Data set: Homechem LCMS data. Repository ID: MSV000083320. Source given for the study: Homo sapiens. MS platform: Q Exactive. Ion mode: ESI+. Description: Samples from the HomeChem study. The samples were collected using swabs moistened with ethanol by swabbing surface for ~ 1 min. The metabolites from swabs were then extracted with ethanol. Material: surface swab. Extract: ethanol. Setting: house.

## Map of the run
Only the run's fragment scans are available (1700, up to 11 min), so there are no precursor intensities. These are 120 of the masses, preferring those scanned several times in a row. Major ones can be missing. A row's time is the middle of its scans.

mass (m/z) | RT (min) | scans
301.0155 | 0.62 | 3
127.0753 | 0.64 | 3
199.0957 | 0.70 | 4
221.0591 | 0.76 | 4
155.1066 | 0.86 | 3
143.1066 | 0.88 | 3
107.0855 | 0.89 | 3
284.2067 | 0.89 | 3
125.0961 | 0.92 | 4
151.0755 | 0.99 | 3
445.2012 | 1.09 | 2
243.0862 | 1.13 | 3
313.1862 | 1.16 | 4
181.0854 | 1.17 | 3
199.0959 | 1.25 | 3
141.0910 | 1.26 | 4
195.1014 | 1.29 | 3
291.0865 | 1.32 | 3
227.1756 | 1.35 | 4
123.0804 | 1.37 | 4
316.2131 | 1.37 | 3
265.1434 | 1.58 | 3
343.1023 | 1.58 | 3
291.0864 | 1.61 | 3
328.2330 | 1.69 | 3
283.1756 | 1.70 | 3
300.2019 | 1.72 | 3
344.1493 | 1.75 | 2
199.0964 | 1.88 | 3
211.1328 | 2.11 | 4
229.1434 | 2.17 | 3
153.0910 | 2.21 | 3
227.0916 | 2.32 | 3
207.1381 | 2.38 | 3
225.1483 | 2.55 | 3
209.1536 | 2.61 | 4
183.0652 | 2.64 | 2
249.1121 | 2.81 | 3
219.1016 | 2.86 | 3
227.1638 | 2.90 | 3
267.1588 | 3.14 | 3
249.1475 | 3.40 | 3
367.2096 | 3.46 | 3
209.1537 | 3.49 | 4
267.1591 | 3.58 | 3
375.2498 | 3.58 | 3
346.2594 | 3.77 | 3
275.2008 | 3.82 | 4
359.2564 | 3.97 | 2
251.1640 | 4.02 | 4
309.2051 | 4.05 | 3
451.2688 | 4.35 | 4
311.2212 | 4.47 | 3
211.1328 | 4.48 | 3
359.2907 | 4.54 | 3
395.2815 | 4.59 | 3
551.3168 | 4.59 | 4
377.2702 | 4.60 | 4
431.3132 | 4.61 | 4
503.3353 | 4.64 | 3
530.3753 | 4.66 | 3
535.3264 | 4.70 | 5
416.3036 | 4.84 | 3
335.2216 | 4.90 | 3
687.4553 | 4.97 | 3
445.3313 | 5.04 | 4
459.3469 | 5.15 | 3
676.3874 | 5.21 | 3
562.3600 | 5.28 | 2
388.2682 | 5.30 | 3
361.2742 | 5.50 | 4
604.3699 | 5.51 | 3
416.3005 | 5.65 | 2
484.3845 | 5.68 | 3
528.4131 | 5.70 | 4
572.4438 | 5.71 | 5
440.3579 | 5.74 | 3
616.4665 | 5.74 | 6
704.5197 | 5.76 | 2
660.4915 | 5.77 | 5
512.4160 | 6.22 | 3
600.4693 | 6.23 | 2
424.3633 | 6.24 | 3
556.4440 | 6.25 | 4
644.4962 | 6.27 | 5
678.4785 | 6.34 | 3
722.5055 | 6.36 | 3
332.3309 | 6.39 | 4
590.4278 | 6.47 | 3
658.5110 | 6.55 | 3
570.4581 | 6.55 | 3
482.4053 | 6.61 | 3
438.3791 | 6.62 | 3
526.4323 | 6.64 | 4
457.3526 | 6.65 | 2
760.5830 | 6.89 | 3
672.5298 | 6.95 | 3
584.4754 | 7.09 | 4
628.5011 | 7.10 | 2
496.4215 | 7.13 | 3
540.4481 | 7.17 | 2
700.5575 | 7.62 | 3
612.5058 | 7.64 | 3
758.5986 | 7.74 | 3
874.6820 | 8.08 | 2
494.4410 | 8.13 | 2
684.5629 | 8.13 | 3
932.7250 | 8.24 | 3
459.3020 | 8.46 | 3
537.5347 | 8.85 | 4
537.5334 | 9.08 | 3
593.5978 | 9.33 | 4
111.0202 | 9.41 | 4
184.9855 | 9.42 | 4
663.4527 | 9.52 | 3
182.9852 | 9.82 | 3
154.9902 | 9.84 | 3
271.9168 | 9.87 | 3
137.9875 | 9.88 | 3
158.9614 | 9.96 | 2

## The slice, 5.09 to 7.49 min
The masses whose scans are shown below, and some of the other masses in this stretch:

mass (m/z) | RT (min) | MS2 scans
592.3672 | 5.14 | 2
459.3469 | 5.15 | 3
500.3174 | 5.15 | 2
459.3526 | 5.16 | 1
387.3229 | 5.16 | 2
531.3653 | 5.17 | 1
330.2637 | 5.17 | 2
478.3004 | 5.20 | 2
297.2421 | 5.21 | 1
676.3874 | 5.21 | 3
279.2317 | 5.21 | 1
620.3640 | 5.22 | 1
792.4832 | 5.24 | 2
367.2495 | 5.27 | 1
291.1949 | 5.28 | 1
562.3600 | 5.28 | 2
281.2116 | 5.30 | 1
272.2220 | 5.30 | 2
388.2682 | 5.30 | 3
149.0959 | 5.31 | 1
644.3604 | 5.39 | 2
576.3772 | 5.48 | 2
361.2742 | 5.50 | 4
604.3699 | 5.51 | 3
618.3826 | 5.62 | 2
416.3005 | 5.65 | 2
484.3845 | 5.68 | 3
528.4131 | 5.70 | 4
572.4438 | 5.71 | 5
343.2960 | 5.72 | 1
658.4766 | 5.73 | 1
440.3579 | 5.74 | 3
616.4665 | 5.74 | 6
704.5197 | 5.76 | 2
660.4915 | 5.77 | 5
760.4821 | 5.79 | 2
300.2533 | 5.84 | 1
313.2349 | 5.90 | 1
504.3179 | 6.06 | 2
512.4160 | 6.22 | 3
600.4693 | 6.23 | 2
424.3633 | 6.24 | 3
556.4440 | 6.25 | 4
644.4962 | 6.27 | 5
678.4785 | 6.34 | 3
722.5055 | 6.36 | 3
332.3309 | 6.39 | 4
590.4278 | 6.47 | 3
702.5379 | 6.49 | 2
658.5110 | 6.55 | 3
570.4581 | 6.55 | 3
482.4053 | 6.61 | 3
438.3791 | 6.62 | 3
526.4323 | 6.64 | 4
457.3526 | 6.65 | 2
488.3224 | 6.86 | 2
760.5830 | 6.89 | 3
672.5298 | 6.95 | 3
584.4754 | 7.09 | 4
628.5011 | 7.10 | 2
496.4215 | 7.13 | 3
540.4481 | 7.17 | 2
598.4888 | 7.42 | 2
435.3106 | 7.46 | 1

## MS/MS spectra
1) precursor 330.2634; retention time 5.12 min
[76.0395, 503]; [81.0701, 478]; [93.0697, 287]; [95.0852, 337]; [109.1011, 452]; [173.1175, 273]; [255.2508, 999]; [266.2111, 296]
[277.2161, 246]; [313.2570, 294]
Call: Likely formula C18H35NO4 ([M+H]+, ion C18H36NO4+). Class: Carboxylic acids and derivatives.
Peak formulas, by exact mass: 277.2161 C18H29O2+ loss of 2 H2O + NH3; 266.2111 C16H28NO2+; 173.1175 C9H17O3+; 109.1011 C8H13+; 95.0852 C7H11+; 93.0697 C7H9+; 81.0701 C6H9+; 76.0395 C2H6NO2+

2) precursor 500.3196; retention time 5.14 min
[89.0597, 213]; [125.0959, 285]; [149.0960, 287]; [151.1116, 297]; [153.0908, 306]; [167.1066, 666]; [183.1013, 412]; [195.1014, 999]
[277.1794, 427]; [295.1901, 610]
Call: Best ion formula, uncertain: C26H46NO8+. A better scan would help confirm this.
Peak formulas, by exact mass: 295.1901 C17H27O4+; 277.1794 C17H25O3+; 195.1014 C11H15O3+; 183.1013 C10H15O3+; 167.1066 C10H15O2+; 153.0908 C9H13O2+; 151.1116 C10H15O+; 149.0960 C10H13O+; 125.0959 C8H13O+; 89.0597 C4H9O2+

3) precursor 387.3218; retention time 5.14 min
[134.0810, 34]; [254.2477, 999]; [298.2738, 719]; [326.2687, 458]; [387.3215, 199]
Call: Likely formula C21H42N2O4 ([M+H]+, ion C21H43N2O4+).
Peak formulas, by exact mass: 387.3215 C21H43N2O4+ (precursor); 326.2687 C19H36NO3+ loss of C2H7NO; 298.2738 C18H36NO2+ loss of C3H7NO2; 254.2477 C16H32NO+
Structure candidates for C21H42N2O4 [M+H]+, most likely first: CCCCCCCCCCCCCC(=O)NCCN(CCO)CCC(=O)O: 14%; CCCCCCCCCCCCCC(=O)NCCN(CCO)C(C)C(=O)O: 10%; other: 76%

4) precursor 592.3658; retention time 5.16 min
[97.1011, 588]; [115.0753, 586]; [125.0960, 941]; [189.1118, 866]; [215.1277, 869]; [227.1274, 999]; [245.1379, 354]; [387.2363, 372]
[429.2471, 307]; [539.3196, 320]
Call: Likely formula C29H50O11 ([M+NH4]+, ion C29H54NO11+).
Peak formulas, by exact mass: 539.3196 C29H47O9+ loss of 2 H2O + NH3; 429.2471 C22H37O8+; 387.2363 C20H35O7+; 245.1379 C12H21O5+; 227.1274 C12H19O4+; 215.1277 C11H19O4+; 189.1118 C9H17O4+; 125.0960 C8H13O+; 115.0753 C6H11O2+; 97.1011 C7H13+

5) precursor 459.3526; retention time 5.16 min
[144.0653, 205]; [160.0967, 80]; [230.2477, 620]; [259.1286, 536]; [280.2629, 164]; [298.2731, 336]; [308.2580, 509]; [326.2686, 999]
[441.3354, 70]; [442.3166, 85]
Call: Small ions: 160.0967 C7H14NO3+, 144.0653 C6H10NO3+. No formula scored well. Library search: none.

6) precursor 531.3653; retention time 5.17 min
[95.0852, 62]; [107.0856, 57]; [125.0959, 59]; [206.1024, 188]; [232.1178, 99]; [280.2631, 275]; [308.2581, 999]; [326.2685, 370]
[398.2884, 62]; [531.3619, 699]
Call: Small ions: 125.0959 C8H13O+, 107.0856 C8H11+, 95.0852 C7H11+. Formula candidates: C27H51N2O8+, score 0.27. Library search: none.

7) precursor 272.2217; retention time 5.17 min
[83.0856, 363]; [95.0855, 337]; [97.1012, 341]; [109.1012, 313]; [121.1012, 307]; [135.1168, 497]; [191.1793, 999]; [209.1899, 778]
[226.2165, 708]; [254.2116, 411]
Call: Ion formula C15H30NO3+; adduct and structure open.
Peak formulas, by exact mass: 254.2116 C15H28NO2+ loss of H2O; 226.2165 C14H28NO+ loss of CH2O2; 209.1899 C14H25O+ loss of CH5NO2; 191.1793 C14H23+; 135.1168 C10H15+; 121.1012 C9H13+; 109.1012 C8H13+; 97.1012 C7H13+; 95.0855 C7H11+; 83.0856 C6H11+

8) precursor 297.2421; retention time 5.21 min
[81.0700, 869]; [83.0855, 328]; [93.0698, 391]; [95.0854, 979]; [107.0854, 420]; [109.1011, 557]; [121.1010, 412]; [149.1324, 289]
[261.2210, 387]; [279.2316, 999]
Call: Ion formula C18H33O3+; adduct and structure open.
Peak formulas, by exact mass: 279.2316 C18H31O2+ loss of H2O; 261.2210 C18H29O+ loss of 2 H2O; 149.1324 C11H17+; 121.1010 C9H13+; 109.1011 C8H13+; 107.0854 C8H11+; 95.0854 C7H11+; 93.0698 C7H9+; 83.0855 C6H11+; 81.0700 C6H9+

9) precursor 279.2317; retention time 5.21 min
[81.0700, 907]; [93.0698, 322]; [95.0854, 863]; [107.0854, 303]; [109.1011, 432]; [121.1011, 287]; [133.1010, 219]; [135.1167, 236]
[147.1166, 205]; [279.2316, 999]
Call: Ion formula C18H31O2+; adduct and structure open. Class: Fatty Acyls.
Peak formulas, by exact mass: 279.2316 C18H31O2+ (precursor); 147.1166 C11H15+; 135.1167 C10H15+; 133.1010 C10H13+; 121.1011 C9H13+; 109.1011 C8H13+; 107.0854 C8H11+; 95.0854 C7H11+; 93.0698 C7H9+; 81.0700 C6H9+

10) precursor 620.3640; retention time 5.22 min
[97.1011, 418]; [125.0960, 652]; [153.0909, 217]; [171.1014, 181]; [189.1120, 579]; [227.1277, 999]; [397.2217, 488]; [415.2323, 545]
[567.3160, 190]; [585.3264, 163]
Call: Best ion formula, uncertain: C30H54NO12+.
Peak formulas, by exact mass: 585.3264 C30H49O11+ loss of H2O + NH3; 567.3160 C30H47O10+ loss of 2 H2O + NH3; 415.2323 C21H35O8+; 397.2217 C21H33O7+; 227.1277 C12H19O4+; 189.1120 C9H17O4+; 171.1014 C9H15O3+; 153.0909 C9H13O2+; 125.0960 C8H13O+; 97.1011 C7H13+

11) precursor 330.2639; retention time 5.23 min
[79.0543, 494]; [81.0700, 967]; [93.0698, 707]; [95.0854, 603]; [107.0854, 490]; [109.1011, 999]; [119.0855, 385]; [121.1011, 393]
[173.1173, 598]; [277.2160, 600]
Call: Ion formula C18H36NO4+; adduct and structure open.
Peak formulas, by exact mass: 277.2160 C18H29O2+ loss of 2 H2O + NH3; 173.1173 C9H17O3+; 121.1011 C9H13+; 119.0855 C9H11+; 109.1011 C8H13+; 107.0854 C8H11+; 95.0854 C7H11+; 93.0698 C7H9+; 81.0700 C6H9+; 79.0543 C6H7+

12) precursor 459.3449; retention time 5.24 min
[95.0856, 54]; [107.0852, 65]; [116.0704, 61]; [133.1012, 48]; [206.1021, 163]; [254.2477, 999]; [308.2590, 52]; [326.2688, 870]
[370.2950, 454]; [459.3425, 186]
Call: Small ions: 116.0704 C5H10NO2+, 107.0852 C8H11+, 95.0856 C7H11+. No formula scored well. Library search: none.

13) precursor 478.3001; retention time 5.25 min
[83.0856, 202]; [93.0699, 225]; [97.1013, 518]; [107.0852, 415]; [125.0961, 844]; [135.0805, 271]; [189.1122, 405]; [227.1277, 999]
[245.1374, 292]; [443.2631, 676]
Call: Likely formula C23H40O9 ([M+NH4]+, ion C23H44NO9+). Class: Glycerolipids.
Peak formulas, by exact mass: 443.2631 C23H39O8+ loss of H2O + NH3; 245.1374 C12H21O5+; 227.1277 C12H19O4+; 189.1122 C9H17O4+; 135.0805 C9H11O+; 125.0961 C8H13O+; 107.0852 C8H11+; 97.1013 C7H13+; 93.0699 C7H9+; 83.0856 C6H11+
Structure candidates for C23H40O9 [M+NH4]+, most likely first: CCOC(=O)CCCCCCCC(=O)OCC(O)COC(=O)CCCCCCCC(=O)O (in silico): 8%; CCOC(=O)CCCCCCCC(=O)OCC(CO)OC(=O)CCCCCCCC(=O)O (in silico): 6%; CCOC(=O)CCCCCCCC(=O)OC(CO)COC(=O)CCCCCCCC(=O)O (in silico): 3%; other: 83%

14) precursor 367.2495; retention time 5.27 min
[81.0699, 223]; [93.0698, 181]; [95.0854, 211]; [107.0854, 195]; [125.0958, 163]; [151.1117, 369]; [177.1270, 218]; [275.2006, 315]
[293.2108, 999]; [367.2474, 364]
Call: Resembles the [M+H-H2O]+ spectrum of FA 18:2;O3 (m/z 311.2217); the precursor differs by +C3H4O. That gives C21H35O5+. The formula is firmer than the structure.
Peak formulas, by exact mass: 367.2474 C21H35O5+ (precursor); 293.2108 C18H29O3+ loss of C3H6O2; 275.2006 C18H27O2+ loss of C3H8O3; 177.1270 C12H17O+; 151.1117 C10H15O+; 125.0958 C8H13O+; 107.0854 C8H11+; 95.0854 C7H11+; 93.0698 C7H9+; 81.0699 C6H9+

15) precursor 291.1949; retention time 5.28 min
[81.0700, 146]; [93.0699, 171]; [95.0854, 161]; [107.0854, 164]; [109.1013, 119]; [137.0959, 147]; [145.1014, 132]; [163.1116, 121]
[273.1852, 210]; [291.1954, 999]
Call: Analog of 1,7,7-Trimethyl-1,2,3,3a,5a,6,7,8-Octahydrocyclopenta[c]pentalene-4-Carboxylic Acid (CC1CCC2C(C(=O)O)=CC3CC(C)(C)CC132); mass difference +56.0262, +C3H4O. Ion C18H27O3+, neutral C18H26O3. Treat the relationship as a lead only.
Peak formulas, by exact mass: 291.1954 C18H27O3+ (precursor); 273.1852 C18H25O2+ loss of H2O; 163.1116 C11H15O+; 145.1014 C11H13+; 137.0959 C9H13O+; 109.1013 C8H13+; 107.0854 C8H11+; 95.0854 C7H11+; 93.0699 C7H9+; 81.0700 C6H9+

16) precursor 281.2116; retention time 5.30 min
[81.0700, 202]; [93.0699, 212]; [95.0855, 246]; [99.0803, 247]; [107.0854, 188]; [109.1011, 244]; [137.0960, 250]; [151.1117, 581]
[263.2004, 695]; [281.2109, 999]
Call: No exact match. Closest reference: 8-[3-oxo-2-[(E)-pent-2-enyl]cyclopenten-1-yl]octanoic acid, CCC=CCC1=C(CCCCCCCC(=O)O)CCC1=O ([M+H]+ 293.2111), shifted by -12.0000 (-C). Likely C17H28O3, observed as [M+H]+. The link is tentative.
Peak formulas, by exact mass: 281.2109 C17H29O3+ (precursor); 263.2004 C17H27O2+ loss of H2O; 151.1117 C10H15O+; 137.0960 C9H13O+; 109.1011 C8H13+; 107.0854 C8H11+; 95.0855 C7H11+; 93.0699 C7H9+; 81.0700 C6H9+

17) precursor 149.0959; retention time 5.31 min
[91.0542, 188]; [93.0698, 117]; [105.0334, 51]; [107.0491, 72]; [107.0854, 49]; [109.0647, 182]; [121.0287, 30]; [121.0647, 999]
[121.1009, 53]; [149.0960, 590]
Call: Ion formula C10H13O+; adduct and structure open.
Peak formulas, by exact mass: 149.0960 C10H13O+ (precursor); 121.1009 C9H13+ loss of CO; 121.0647 C8H9O+ loss of C2H4; 109.0647 C7H9O+ loss of C3H4; 107.0854 C8H11+ loss of C2H2O; 107.0491 C7H7O+ loss of C3H6; 105.0334 C7H5O+ loss of C3H8; 93.0698 C7H9+ loss of C3H4O; 91.0542 C7H7+ loss of C3H6O

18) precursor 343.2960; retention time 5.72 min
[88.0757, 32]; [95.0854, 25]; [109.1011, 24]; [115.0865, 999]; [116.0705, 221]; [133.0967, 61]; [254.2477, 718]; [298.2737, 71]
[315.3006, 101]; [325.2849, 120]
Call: Ion formula C19H39N2O3+; adduct and structure open.
Peak formulas, by exact mass: 325.2849 C19H37N2O2+ loss of H2O; 315.3006 C18H39N2O2+ loss of CO; 298.2737 C18H36NO2+ loss of CH3NO; 254.2477 C16H32NO+ loss of C3H7NO2; 133.0967 C5H13N2O2+; 116.0705 C5H10NO2+; 115.0865 C5H11N2O+

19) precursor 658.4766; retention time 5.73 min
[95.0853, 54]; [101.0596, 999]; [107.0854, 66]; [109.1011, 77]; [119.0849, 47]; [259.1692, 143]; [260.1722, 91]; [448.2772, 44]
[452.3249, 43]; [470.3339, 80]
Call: Small ions: 109.1011 C8H13+, 107.0854 C8H11+, 101.0596 C5H9O2+, 95.0853 C7H11+. No formula scored well. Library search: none.

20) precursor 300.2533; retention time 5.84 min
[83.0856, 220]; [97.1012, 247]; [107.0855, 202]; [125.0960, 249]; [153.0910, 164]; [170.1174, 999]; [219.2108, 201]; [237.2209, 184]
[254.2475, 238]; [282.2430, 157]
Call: Likely formula C17H33NO3 ([M+H]+, ion C17H34NO3+). Class: Fatty Acyls.
Peak formulas, by exact mass: 282.2430 C17H32NO2+ loss of H2O; 254.2475 C16H32NO+ loss of CH2O2; 237.2209 C16H29O+ loss of CH5NO2; 219.2108 C16H27+; 170.1174 C9H16NO2+; 153.0910 C9H13O2+; 125.0960 C8H13O+; 107.0855 C8H11+; 97.1012 C7H13+; 83.0856 C6H11+
Structure candidates for C17H33NO3 [M+H]+, most likely first: CCCCCCCCOC(=O)CCCCCCCC(N)=O (in silico): 11%; 9-(octylamino)-9-oxononanoic acid, CCCCCCCCNC(=O)CCCCCCCC(=O)O: 5%; other: 84%

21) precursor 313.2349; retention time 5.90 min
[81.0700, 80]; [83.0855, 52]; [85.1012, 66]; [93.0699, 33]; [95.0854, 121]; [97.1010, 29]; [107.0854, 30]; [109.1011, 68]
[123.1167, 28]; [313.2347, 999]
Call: Likely formula C16H34O4 ([M+Na]+, ion C16H34NaO4+). Class: Organooxygen compounds. This ion alone may not settle the call.
Peak formulas, by exact mass: 313.2347 C16H34NaO4+ (precursor); 123.1167 C9H15+; 109.1011 C8H13+; 107.0854 C8H11+; 97.1010 C7H13+; 95.0854 C7H11+; 93.0699 C7H9+; 85.1012 C6H13+; 83.0855 C6H11+; 81.0700 C6H9+

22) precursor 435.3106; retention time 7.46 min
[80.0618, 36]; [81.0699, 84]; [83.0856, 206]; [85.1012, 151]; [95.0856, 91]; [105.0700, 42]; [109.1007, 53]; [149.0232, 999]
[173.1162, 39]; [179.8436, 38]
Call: Best ion formula, uncertain: C26H43O5+. This ion alone may not settle the call.
Peak formulas, by exact mass: 149.0232 C8H5O3+; 109.1007 C8H13+; 105.0700 C8H9+; 95.0856 C7H11+; 85.1012 C6H13+; 83.0856 C6H11+; 81.0699 C6H9+

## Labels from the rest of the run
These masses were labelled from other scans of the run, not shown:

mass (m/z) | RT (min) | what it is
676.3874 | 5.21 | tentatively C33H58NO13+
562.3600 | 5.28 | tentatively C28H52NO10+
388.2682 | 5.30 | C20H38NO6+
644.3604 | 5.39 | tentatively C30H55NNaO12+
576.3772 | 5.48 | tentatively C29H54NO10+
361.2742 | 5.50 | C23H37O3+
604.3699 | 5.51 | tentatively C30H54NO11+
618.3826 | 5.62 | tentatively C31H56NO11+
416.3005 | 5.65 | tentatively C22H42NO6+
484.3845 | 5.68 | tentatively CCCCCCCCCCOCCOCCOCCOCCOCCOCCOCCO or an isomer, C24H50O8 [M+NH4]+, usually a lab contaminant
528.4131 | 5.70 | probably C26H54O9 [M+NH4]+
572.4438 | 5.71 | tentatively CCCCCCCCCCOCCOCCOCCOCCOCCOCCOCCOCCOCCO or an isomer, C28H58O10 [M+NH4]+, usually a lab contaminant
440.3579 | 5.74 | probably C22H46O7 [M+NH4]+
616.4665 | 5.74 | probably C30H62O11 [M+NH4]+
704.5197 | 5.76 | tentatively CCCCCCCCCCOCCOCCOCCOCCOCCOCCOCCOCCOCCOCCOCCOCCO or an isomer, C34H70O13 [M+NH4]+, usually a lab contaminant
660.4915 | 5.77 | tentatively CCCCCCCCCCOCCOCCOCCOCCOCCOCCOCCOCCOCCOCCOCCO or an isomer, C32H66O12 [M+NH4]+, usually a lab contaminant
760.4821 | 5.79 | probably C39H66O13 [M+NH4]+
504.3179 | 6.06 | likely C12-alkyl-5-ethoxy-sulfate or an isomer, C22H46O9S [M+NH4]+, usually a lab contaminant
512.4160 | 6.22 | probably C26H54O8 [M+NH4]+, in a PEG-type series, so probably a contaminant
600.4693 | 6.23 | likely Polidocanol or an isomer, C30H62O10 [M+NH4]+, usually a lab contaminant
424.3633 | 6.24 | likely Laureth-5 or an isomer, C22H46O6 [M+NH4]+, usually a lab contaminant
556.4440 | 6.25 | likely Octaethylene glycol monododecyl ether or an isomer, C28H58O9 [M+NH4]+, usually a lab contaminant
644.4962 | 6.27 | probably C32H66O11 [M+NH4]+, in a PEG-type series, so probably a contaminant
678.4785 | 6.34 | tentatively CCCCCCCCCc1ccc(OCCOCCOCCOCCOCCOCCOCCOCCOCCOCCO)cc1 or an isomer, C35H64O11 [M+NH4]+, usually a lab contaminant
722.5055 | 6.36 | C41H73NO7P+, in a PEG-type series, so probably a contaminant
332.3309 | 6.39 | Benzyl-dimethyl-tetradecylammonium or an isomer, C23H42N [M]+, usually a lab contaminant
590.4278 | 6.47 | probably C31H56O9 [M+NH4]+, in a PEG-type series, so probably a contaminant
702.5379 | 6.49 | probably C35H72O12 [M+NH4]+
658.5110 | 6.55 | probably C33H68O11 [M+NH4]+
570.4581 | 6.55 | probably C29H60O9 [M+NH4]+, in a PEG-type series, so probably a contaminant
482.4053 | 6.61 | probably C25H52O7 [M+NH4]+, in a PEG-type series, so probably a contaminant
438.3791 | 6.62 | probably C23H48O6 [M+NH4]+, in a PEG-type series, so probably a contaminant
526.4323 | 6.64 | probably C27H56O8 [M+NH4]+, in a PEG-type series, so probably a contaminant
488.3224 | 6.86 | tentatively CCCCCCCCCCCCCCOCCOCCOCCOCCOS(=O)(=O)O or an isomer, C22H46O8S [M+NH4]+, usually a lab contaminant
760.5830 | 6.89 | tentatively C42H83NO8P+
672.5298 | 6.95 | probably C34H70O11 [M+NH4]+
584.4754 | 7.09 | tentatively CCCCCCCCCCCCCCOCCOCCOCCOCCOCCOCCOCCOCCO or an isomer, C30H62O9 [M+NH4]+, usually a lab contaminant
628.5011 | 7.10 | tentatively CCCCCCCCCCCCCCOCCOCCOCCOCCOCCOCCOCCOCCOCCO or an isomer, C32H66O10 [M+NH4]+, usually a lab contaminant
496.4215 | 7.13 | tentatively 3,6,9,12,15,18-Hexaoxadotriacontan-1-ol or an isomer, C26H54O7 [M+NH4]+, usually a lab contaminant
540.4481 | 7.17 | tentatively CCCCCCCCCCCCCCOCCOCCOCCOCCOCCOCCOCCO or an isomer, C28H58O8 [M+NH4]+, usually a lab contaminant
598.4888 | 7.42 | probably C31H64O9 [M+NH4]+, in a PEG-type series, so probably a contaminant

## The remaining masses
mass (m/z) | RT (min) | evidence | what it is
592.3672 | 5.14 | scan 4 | probably C29H50O11 [M+NH4]+
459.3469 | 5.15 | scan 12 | unknown
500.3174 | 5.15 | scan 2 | tentatively C26H46NO8+
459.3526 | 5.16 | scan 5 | unknown
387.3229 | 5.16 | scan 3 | probably C21H42N2O4 [M+H]+
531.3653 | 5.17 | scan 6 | unknown
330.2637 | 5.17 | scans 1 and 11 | probably C18H35NO4 [M+H]+
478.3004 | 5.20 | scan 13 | probably C23H40O9 [M+NH4]+
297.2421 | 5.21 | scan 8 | C18H33O3+
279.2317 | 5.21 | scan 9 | C18H31O2+
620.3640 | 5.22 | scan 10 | tentatively C30H54NO12+
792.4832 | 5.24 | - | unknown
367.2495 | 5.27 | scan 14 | C21H35O5+
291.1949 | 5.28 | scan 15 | C18H27O3+
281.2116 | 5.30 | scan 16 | probably C17H28O3 [M+H]+
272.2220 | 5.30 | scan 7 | C15H30NO3+
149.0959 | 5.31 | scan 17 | C10H13O+
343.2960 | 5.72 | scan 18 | C19H39N2O3+
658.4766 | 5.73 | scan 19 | unknown
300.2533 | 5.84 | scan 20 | probably C17H33NO3 [M+H]+
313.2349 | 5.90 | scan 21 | probably C16H34O4 [M+Na]+
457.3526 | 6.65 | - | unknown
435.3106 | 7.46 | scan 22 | tentatively C26H43O5+